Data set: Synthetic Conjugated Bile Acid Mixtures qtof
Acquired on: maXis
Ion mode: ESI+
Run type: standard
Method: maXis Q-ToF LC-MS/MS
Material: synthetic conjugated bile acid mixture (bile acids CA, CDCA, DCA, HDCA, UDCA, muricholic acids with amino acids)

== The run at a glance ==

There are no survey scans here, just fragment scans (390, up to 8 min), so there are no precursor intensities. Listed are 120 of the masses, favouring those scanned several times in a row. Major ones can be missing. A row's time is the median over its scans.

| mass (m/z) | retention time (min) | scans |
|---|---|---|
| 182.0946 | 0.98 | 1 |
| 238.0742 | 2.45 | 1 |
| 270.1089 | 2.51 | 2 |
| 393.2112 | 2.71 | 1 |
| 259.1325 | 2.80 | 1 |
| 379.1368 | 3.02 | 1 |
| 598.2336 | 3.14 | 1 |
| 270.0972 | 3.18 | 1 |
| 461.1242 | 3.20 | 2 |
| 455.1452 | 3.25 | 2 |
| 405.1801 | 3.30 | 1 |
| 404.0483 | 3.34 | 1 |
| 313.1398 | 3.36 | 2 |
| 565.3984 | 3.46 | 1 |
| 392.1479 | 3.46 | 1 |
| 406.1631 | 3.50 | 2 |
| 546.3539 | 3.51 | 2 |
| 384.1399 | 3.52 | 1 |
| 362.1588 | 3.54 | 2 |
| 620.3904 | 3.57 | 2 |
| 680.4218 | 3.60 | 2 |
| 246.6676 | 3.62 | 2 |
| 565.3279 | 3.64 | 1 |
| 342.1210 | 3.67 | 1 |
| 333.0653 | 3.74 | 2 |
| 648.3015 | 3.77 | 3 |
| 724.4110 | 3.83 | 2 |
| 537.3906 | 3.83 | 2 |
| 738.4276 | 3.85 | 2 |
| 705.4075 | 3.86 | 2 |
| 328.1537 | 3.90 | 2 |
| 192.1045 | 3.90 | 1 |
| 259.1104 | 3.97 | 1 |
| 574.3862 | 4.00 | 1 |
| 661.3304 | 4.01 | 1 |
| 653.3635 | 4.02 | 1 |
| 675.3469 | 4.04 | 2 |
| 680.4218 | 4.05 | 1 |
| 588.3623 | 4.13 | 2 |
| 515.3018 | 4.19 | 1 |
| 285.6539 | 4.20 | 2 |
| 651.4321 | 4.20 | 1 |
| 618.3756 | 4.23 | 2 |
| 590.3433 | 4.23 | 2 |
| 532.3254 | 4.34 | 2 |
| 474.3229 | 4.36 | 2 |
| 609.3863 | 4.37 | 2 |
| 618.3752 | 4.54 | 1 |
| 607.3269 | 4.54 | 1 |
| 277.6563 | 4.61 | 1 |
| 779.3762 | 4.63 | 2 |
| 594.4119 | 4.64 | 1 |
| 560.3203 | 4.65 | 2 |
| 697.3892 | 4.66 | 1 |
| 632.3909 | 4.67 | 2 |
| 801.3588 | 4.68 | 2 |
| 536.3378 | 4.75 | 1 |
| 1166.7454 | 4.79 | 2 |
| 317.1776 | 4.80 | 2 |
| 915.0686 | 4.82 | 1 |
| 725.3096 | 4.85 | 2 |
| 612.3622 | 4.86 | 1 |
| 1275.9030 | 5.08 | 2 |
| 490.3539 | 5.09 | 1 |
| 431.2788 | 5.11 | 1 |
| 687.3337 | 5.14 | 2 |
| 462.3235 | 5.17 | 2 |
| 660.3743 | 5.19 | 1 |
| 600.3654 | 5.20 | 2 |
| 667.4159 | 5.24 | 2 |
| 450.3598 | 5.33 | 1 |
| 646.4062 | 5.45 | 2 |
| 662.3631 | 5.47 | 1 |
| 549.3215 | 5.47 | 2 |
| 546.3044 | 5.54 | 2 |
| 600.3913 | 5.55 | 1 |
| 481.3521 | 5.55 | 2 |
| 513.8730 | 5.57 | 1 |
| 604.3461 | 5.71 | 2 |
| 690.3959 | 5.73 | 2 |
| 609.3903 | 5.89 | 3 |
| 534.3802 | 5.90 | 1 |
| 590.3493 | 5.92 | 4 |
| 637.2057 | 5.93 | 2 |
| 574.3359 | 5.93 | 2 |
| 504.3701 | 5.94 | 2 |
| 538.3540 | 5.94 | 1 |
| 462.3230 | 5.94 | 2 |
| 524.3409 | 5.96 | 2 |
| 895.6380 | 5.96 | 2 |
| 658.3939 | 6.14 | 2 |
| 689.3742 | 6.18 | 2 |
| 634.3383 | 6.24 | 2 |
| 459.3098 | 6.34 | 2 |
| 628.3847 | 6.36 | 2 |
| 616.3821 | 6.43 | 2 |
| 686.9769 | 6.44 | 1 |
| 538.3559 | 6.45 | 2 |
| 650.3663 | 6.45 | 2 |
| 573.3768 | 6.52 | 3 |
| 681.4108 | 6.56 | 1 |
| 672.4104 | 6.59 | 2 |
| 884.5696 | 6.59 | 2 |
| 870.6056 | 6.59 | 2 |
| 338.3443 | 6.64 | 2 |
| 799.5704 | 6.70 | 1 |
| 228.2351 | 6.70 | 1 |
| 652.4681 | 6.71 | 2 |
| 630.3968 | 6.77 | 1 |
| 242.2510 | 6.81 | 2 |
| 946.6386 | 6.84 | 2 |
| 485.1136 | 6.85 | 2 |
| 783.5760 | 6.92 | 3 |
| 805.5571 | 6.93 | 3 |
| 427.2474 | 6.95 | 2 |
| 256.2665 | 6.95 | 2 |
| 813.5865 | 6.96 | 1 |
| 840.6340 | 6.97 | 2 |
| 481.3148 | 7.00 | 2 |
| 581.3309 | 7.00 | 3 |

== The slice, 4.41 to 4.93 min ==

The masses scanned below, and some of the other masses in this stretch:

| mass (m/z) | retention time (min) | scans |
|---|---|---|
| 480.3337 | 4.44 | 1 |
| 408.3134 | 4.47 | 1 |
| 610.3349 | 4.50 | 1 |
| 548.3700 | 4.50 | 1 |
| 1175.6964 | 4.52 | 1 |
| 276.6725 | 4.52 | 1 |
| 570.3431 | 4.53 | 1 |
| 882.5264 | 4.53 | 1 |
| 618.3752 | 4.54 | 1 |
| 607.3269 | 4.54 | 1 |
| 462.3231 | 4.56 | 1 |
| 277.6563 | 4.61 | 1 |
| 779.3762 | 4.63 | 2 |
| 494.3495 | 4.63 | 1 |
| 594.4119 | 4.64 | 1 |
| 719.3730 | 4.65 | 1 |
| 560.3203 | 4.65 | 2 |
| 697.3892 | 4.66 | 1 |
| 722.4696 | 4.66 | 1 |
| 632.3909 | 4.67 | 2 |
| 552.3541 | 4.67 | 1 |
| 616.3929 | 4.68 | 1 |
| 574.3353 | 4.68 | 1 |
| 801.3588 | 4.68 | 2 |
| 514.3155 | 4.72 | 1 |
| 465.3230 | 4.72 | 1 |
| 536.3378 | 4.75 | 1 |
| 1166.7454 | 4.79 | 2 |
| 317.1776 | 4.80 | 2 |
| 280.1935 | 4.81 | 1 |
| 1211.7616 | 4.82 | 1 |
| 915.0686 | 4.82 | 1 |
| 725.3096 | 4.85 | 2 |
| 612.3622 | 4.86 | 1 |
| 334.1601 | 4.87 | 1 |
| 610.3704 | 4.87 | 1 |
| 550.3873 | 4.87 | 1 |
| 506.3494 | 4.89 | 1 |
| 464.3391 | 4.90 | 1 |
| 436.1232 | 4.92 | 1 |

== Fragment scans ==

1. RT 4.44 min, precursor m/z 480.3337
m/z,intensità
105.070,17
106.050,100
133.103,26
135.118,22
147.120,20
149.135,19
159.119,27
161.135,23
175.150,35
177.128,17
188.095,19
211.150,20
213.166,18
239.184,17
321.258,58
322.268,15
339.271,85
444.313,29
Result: Likely formula C27H45NO6 ([M+H]+, ion C27H46NO6+). (p = 0.96). Class: Steroids and steroid derivatives.
Fragment ions:
m/z 105.070 C8H9+
m/z 106.050 C3H8NO3+
m/z 133.103 C10H13+
m/z 135.118 C10H15+
m/z 177.128 C12H17O+
m/z 211.150 C16H19+
m/z 213.166 C16H21+
m/z 321.258 C24H33+
m/z 339.271 C24H35O+
m/z 444.313 C27H42NO4+

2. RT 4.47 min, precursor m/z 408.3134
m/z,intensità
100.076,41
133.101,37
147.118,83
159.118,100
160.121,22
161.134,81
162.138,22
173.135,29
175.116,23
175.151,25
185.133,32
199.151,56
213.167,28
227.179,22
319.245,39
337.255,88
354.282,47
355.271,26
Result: Likely formula C24H41NO4 ([M+H]+, ion C24H42NO4+). (p = 0.80). Class: Steroids and steroid derivatives.
Fragment ions:
m/z 100.076 C5H10NO+
m/z 133.101 C10H13+
m/z 147.118 C11H15+
m/z 159.118 C12H15+
m/z 161.134 C12H17+
m/z 185.133 C14H17+
m/z 199.151 C15H19+
m/z 319.245 C24H31+
m/z 337.255 C24H33O+
m/z 354.282 C24H36NO+
Possible structures for C24H41NO4 [M+H]+ (probability):
CC(CCC(N)=O)C1CCC2C3C(O)C(O)C4CC(O)CCC4(C)C3CCC12C (in silico) 0.13
CC(CCC(N)=O)C1CCC2C3C(O)CC4CC(O)CCC4(C)C3CC(O)C12C 0.04
other 0.83

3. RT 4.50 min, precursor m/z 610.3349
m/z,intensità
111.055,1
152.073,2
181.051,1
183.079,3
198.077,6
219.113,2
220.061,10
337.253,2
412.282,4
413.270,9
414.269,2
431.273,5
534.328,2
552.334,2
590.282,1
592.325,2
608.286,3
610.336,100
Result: Likely Ldopa-ca, CC(CCC(=O)NC(Cc1ccc(O)c(O)c1)C(=O)O)C1CCC2C3C(O)CC4CC(O)CCC4(C)C3CC(O)C12C or a close isomer (C33H49NO8, [M+Na]+). (p = 0.85).
Fragment ions:
m/z 181.051 C9H9O4+
m/z 183.079 C11H12NaO+
m/z 198.077 C9H12NO4+
m/z 414.269 C25H36NO4+
m/z 534.328 C33H44NO5+
m/z 592.325 C33H47NNaO7+
m/z 610.336 C33H49NNaO8+ precursor
Possible structures for C33H49NO8 [M+Na]+ (probability):
Ldopa-ca, CC(CCC(=O)NC(Cc1ccc(O)c(O)c1)C(=O)O)C1CCC2C3C(O)CC4CC(O)CCC4(C)C3CC(O)C12C 0.17
LDOPA-gMCA, CC(CCC(=O)NC(Cc1ccc(O)c(O)c1)C(=O)O)C1CCC2C3C(O)C(O)C4CC(O)CCC4(C)C3CCC12C (in silico) 0.05
other 0.78

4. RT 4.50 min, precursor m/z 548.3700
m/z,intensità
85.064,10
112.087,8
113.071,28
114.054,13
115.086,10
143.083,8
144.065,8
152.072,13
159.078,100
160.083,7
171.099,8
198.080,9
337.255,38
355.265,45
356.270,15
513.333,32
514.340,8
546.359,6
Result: Ion formula C30H50N3O6+; adduct and structure open. (p = 0.97).
Fragment ions:
m/z 85.064 C5H9O+
m/z 112.087 C5H10N3+
m/z 113.071 C5H9N2O+
m/z 114.054 C5H8NO2+
m/z 115.086 C5H11N2O+
m/z 143.083 C6H11N2O2+
m/z 144.065 C6H10NO3+
m/z 152.072 C8H10NO2+
m/z 159.078 C6H11N2O3+
m/z 337.255 C24H33O+
m/z 355.265 C24H35O2+
m/z 513.333 C30H45N2O5+

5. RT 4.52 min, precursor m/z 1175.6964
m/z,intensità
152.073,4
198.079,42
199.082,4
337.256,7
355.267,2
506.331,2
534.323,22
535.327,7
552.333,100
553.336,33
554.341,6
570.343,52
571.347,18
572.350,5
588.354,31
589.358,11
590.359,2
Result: Comes out with scan 3, and together they fit one molecule, C33H49NO8, as [M+Na]+ there and [2M+H]+ here. The ion is then C66H99N2O16+.

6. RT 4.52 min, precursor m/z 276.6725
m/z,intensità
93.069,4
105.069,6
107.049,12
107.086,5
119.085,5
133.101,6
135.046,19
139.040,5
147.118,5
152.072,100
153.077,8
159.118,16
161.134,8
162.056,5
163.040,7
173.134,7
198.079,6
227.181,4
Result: Unknown.

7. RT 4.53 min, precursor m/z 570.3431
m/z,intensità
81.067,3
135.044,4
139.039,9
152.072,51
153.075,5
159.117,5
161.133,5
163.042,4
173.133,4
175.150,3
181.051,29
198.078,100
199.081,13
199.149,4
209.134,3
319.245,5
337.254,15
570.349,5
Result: Appears at about the same time as scan 3, and together they fit one molecule, C33H49NO8, as [M+Na]+ there and [M+H-H2O]+ here. That would make the ion C33H48NO7+.
Fragment ions:
m/z 139.039 C7H7O3+
m/z 152.072 C8H10NO2+
m/z 159.117 C12H15+
m/z 161.133 C12H17+
m/z 173.133 C13H17+
m/z 181.051 C9H9O4+
m/z 198.078 C9H12NO4+
m/z 199.149 C15H19+
m/z 319.245 C24H31+
m/z 337.254 C24H33O+
m/z 570.349 C33H48NO7+ precursor

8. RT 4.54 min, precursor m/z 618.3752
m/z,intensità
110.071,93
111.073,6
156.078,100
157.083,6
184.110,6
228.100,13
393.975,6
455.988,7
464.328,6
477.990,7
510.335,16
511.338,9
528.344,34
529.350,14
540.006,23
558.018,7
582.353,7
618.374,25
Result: Tentative formulas, best first: C33H52N3O8+ 0.24.

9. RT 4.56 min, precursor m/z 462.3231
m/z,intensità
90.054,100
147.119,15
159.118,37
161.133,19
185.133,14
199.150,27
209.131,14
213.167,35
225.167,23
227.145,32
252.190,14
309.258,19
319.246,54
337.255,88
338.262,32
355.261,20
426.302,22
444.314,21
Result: Ion formula C27H44NO5+; adduct and structure open. (p = 1.00).
Fragment ions:
m/z 90.054 C3H8NO2+
m/z 147.119 C11H15+
m/z 159.118 C12H15+
m/z 161.133 C12H17+
m/z 185.133 C14H17+
m/z 199.150 C15H19+
m/z 213.167 C16H21+
m/z 227.145 C16H19O+
m/z 309.258 C23H33+
m/z 319.246 C24H31+
m/z 337.255 C24H33O+
m/z 426.302 C27H40NO3+
m/z 444.314 C27H42NO4+

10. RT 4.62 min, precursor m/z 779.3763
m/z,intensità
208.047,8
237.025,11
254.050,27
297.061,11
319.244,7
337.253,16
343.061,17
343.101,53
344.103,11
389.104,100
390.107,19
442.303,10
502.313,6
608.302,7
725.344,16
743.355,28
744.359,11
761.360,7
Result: Losses from the precursor: 2 H2O to 743.355, 3 H2O to 725.344.

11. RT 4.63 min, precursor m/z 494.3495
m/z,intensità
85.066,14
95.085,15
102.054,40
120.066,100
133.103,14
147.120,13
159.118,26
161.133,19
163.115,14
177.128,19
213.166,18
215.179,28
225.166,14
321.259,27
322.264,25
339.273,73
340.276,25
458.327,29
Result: Thr-DCA, CC(O)C(NC(=O)CCC(C)C1CCC2C3CCC4CC(O)CCC4(C)C3CC(O)C12C)C(=O)O or a close isomer (C28H47NO6, [M+H]+). (p = 0.91). Class: Steroids and steroid derivatives.
Fragment ions:
m/z 85.066 C5H9O+
m/z 120.066 C4H10NO3+
m/z 133.103 C10H13+
m/z 159.118 C12H15+
m/z 161.133 C12H17+
m/z 177.128 C12H17O+
m/z 213.166 C16H21+
m/z 215.179 C16H23+
m/z 225.166 C17H21+
m/z 458.327 C28H44NO4+
Possible structures for C28H47NO6 [M+H]+ (probability):
Thr-DCA, CC(O)C(NC(=O)CCC(C)C1CCC2C3CCC4CC(O)CCC4(C)C3CC(O)C12C)C(=O)O 0.10
CC(CCC(=O)NC(CCO)C(=O)O)C1CCC2C3CCC4CC(O)CCC4(C)C3CC(O)C12C (in silico) 0.03
other 0.87

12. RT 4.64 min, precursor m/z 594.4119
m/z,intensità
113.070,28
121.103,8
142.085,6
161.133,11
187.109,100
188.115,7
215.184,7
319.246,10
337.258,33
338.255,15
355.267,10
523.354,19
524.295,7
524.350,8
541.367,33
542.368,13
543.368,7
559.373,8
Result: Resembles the [M+H]+ spectrum of Citrulline-gMCA (CC(CCC(=O)NC(CCCNC(N)=O)C(=O)O)C1CCC2C3C(O)C(O)C4CC(O)CCC4(C)C3CCC12C, m/z 566.3800); the precursor differs by +C2H4. So [M+H]+ of C32H55N3O7. The scaffold is a hypothesis.
Fragment ions:
m/z 113.070 C5H9N2O+
m/z 161.133 C12H17+
m/z 187.109 C8H15N2O3+
m/z 319.246 C24H31+
m/z 337.258 C17H37O6+
m/z 338.255 C16H36NO6+
m/z 355.267 C24H35O2+
m/z 523.354 C32H47N2O4+
m/z 541.367 C32H49N2O5+

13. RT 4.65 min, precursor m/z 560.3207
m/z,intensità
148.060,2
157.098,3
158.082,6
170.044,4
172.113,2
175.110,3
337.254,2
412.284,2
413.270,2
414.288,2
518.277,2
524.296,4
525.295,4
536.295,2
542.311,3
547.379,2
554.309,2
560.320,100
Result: Best ion formula, uncertain: C29H47NNaO8+. (p = 0.80).
Fragment ions:
m/z 148.060 C5H10NO4+
m/z 158.082 C7H12NO3+
m/z 170.044 C5H9NNaO4+
m/z 172.113 C12H14N+
m/z 175.110 C10H16NaO+
m/z 414.288 C22H40NO6+
m/z 518.277 C26H41NNaO8+
m/z 542.311 C29H45NNaO7+
m/z 560.320 C29H47NNaO8+ precursor
Possible structures for C29H47NO8 [M+Na]+ (probability):
CC(CCC(=O)O)C1CCC2C3C(O)CC4CC(OC(=O)CCC(N)C(=O)O)CCC4(C)C3CC(O)C12C 0.20
other 0.80

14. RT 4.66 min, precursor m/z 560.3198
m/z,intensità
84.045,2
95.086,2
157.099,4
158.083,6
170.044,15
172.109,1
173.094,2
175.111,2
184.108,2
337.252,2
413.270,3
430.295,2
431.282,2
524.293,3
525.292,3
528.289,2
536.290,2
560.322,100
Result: Best ion formula, uncertain: C29H47NNaO8+. (p = 0.59). Class: Steroids and steroid derivatives.
Fragment ions:
m/z 84.045 C4H6NO+
m/z 95.086 C7H11+
m/z 170.044 C5H9NNaO4+
m/z 173.094 C10H14NaO+
m/z 175.111 C10H16NaO+
m/z 560.322 C29H47NNaO8+ precursor

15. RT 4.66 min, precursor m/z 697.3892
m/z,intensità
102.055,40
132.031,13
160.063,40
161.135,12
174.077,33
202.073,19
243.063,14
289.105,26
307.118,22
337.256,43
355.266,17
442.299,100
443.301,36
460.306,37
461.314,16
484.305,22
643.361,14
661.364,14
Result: Losses from the precursor: 3 H2O to 643.361. Low-mass fragments fit 102.055 C4H8NO2+.

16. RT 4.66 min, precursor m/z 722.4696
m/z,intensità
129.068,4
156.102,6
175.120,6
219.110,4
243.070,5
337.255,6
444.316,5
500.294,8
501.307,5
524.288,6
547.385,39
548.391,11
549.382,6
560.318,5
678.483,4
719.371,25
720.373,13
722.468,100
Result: Losses from the precursor: CO2 to 678.483.

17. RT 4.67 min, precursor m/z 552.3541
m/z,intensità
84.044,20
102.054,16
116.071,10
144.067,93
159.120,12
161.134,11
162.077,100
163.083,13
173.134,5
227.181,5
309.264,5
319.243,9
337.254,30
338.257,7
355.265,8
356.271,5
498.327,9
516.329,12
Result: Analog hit: Glu-aMCA | CC(CCC(=O)NC(CCC(=O)O)C(=O)O)C1CCC2C3C(O)C(O)C4CC(O)CCC4(C)C3CCC12C | [M+H]+ | delta +14.0157 | +CH2. Formula C30H49NO8, [M+H]+. Most simply one more CH2 (methylated form or homolog), position undetermined. The link is tentative.
Fragment ions:
m/z 84.044 C4H6NO+
m/z 116.071 C5H10NO2+
m/z 144.067 C6H10NO3+
m/z 161.134 C12H17+
m/z 162.077 C6H12NO4+
m/z 173.134 C13H17+
m/z 227.181 C17H23+
m/z 355.265 C24H35O2+
m/z 498.327 C30H44NO5+

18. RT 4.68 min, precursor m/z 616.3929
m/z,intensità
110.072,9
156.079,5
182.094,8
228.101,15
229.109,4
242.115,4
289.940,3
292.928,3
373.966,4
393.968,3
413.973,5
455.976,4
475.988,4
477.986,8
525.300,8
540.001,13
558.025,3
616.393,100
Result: Elutes with scan 12, and together they fit one molecule, C32H55N3O7, as [M+H]+ there and [M+Na]+ here. So this ion is probably C32H55N3NaO7+.

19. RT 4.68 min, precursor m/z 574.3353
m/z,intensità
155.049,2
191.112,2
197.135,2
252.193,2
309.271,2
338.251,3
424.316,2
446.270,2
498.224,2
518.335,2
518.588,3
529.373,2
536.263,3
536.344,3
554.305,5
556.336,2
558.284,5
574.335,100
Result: Comes out with scan 17, and the two masses fit one molecule, C30H49NO8, as [M+H]+ there and [M+Na]+ here. That would make the ion C30H49NNaO8+.

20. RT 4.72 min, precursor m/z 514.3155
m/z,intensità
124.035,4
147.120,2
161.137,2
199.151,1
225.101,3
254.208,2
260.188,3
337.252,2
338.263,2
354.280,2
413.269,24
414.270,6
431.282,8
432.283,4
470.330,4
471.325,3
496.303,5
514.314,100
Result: Best ion formula, uncertain: C28H45NNaO6+. (p = 0.80). Class: Steroids and steroid derivatives.
Fragment ions:
m/z 260.188 C13H26NO4+
m/z 470.330 C27H45NNaO4+
m/z 496.303 C28H43NNaO5+
m/z 514.314 C28H45NNaO6+ precursor

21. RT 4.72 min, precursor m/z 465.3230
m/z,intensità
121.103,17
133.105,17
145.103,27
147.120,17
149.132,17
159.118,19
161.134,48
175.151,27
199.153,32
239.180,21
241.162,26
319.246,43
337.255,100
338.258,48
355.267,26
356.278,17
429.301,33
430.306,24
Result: Best ion formula, uncertain: C27H45O6+. (p = 0.86). Class: Steroids and steroid derivatives.
Fragment ions:
m/z 121.103 C9H13+
m/z 145.103 C11H13+
m/z 149.132 C11H17+
m/z 159.118 C12H15+
m/z 161.134 C12H17+
m/z 239.180 C18H23+
m/z 319.246 C24H31+
m/z 337.255 C24H33O+
m/z 355.267 C24H35O2+
m/z 429.301 C27H41O4+

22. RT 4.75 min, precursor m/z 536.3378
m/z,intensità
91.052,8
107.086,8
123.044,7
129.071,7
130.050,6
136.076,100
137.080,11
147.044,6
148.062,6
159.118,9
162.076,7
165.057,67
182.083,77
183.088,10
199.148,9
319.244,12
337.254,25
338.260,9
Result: Ion formula C33H46NO5+; adduct and structure open. (p = 0.98). Class: Steroids and steroid derivatives.
Fragment ions:
m/z 107.086 C8H11+
m/z 123.044 C7H7O2+
m/z 129.071 C10H9+
m/z 130.050 C5H8NO3+
m/z 136.076 C8H10NO+
m/z 148.062 C5H10NO4+
m/z 159.118 C12H15+
m/z 162.076 C6H12NO4+
m/z 182.083 C9H12NO3+
m/z 199.148 C15H19+
m/z 319.244 C24H31+
m/z 337.254 C24H33O+

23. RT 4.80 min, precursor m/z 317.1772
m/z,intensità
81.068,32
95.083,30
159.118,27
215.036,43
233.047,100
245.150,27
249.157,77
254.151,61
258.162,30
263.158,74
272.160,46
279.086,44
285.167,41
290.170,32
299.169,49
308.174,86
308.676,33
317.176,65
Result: Losses from the precursor: H2O to 299.169. Low-mass fragments fit 159.118 C12H15+.

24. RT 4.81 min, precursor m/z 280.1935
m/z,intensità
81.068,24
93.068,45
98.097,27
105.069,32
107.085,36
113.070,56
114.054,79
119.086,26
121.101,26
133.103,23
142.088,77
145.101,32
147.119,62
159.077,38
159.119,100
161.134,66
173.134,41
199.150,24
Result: Low-mass fragments fit 173.134 C13H17+, 161.134 C12H17+, 147.119 C11H15+, 142.088 C7H12NO2+, 133.103 C10H13+, 119.086 C9H11+, 98.097 C6H12N+.

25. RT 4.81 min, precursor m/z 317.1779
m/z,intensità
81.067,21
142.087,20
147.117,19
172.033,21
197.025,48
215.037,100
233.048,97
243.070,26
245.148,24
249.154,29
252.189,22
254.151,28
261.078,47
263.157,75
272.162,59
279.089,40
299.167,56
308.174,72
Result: Losses from the precursor: H2O to 299.167.

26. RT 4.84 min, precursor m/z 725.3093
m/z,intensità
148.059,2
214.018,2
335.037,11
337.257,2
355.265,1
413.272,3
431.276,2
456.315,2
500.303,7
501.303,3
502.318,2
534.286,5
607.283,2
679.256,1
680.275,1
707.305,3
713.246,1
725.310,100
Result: Losses from the precursor: H2O to 707.305. Tentative formulas, best first: C29H49N4O17+ 0.18.

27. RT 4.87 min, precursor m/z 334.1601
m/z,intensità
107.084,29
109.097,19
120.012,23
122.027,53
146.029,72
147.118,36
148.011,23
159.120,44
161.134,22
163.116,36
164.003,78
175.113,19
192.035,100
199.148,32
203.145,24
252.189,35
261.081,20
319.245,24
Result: Low-mass fragments fit 161.134 C12H17+, 147.118 C11H15+.

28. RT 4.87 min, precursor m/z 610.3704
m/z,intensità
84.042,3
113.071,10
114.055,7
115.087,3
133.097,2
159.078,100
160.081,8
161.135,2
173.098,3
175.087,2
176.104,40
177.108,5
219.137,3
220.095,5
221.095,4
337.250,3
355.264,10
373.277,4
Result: Low-mass fragments fit 114.055 C5H8NO2+. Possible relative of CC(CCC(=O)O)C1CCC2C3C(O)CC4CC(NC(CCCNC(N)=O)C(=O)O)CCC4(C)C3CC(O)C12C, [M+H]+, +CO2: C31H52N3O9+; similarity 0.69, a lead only.

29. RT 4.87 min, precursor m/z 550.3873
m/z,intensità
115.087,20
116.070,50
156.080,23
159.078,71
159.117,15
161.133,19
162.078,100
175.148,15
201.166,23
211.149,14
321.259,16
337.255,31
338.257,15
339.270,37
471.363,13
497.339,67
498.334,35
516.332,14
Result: Likely Citrulline-UDCA, CC(CCC(=O)NC(CCCNC(N)=O)C(=O)O)C1CCC2C3C(O)CC4CC(O)CCC4(C)C3CCC12C or a close isomer (C30H51N3O6, [M+H]+). (p = 0.78). Class: Steroids and steroid derivatives.
Fragment ions:
m/z 115.087 C5H11N2O+
m/z 116.070 C5H10NO2+
m/z 156.080 C11H10N+
m/z 159.078 C6H11N2O3+
m/z 159.117 C12H15+
m/z 161.133 C12H17+
m/z 162.078 C6H12NO4+
m/z 175.148 C13H19+
m/z 201.166 C15H21+
m/z 211.149 C16H19+
m/z 339.270 C24H35O+
m/z 471.363 C29H47N2O3+
m/z 497.339 C30H45N2O4+
m/z 498.334 C29H44N3O4+
Possible structures for C30H51N3O6 [M+H]+ (probability):
Citrulline-UDCA, CC(CCC(=O)NC(CCCNC(N)=O)C(=O)O)C1CCC2C3C(O)CC4CC(O)CCC4(C)C3CCC12C 0.10
other 0.90

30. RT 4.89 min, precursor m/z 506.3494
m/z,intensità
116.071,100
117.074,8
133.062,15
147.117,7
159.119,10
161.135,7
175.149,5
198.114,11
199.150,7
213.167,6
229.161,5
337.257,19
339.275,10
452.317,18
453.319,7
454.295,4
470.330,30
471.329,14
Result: Tentative: Pro-gMCA (C29H47NO6, [M+H]+), C1(C(C)CCC(=O)N2CCCC2C(=O)O)CCC2C3C(O)C(O)C4CC(O)CCC4(C)C3CCC12C, or a close isomer.
Fragment ions:
m/z 116.071 C5H10NO2+
m/z 147.117 C11H15+
m/z 175.149 C13H19+
m/z 198.114 C10H16NO3+
m/z 199.150 C15H19+
m/z 213.167 C16H21+
m/z 229.161 C16H21O+
m/z 452.317 C29H42NO3+
m/z 470.330 C29H44NO4+

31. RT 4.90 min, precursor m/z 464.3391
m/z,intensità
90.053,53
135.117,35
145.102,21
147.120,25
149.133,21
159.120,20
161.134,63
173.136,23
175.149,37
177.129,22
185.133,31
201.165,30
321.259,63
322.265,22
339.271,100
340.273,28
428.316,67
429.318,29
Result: Likely formula C27H45NO5 ([M+H]+, ion C27H46NO5+). (p = 0.92). Class: Steroids and steroid derivatives.
Fragment ions:
m/z 135.117 C10H15+
m/z 145.102 C11H13+
m/z 149.133 C11H17+
m/z 161.134 C12H17+
m/z 175.149 C13H19+
m/z 177.129 C12H17O+
m/z 185.133 C14H17+
m/z 201.165 C15H21+
m/z 321.259 C24H33+
m/z 339.271 C24H35O+
m/z 428.316 C27H42NO3+

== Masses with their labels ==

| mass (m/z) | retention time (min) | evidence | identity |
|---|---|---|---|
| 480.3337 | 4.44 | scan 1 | probably C27H45NO6 [M+H]+ |
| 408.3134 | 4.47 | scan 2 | probably C24H41NO4 [M+H]+ |
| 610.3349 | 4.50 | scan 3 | likely Ldopa-ca or an isomer, C33H49NO8 [M+Na]+ |
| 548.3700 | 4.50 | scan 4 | C30H50N3O6+ |
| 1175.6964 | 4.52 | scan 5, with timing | probably [2M+H]+ of the molecule that gives 610.3349 (likely Ldopa-ca or an isomer) |
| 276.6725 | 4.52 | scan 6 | unknown |
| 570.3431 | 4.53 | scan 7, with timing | probably [M+H-H2O]+ of the molecule that gives 610.3349 (likely Ldopa-ca or an isomer) |
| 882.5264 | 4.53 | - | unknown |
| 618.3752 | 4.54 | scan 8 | unknown |
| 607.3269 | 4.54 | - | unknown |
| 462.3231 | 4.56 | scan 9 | C27H44NO5+ |
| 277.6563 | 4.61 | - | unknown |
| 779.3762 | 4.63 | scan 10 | unknown |
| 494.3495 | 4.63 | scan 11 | Thr-DCA or an isomer, C28H47NO6 [M+H]+ |
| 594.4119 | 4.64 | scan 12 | probably C32H55N3O7 [M+H]+ |
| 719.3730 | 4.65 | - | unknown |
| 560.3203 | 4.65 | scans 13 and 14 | tentatively C29H47NNaO8+ |
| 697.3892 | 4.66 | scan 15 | unknown |
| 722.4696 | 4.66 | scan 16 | unknown |
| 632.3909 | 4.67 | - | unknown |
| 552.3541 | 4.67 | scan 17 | probably C30H49NO8 [M+H]+ |
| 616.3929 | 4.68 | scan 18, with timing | probably [M+Na]+ of the molecule that gives 594.4119 (C32H55N3O7) |
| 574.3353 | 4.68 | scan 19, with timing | probably [M+Na]+ of the molecule that gives 552.3541 (C30H49NO8) |
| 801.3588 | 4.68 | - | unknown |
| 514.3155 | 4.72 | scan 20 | tentatively C28H45NNaO6+ |
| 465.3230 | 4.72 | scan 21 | tentatively C27H45O6+ |
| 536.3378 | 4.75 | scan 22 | C33H46NO5+ |
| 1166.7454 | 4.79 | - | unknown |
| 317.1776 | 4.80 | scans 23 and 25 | unknown |
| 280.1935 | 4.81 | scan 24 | unknown |
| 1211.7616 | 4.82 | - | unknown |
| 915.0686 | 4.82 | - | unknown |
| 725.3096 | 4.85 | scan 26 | unknown |
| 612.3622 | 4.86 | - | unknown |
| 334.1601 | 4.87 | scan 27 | unknown |
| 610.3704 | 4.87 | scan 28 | unknown |
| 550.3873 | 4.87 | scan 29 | likely Citrulline-UDCA or an isomer, C30H51N3O6 [M+H]+ |
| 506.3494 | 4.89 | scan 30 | tentatively Pro-gMCA or an isomer, C29H47NO6 [M+H]+ |
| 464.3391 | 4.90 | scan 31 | probably C27H45NO5 [M+H]+ |
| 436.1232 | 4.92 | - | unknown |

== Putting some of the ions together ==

- At 4.50 min, 3 masses probably come from one molecule, likely Ldopa-ca or an isomer (C33H49NO8): 610.3349 [M+Na]+, 570.3431 [M+H-H2O]+ and 1175.6964 [2M+H]+.
- At 4.64 min, 2 masses probably come from one molecule, C32H55N3O7: 594.4119 [M+H]+ and 616.3929 [M+Na]+.
- At 4.67 min, 2 masses probably come from one molecule, C30H49NO8: 552.3541 [M+H]+ and 574.3353 [M+Na]+.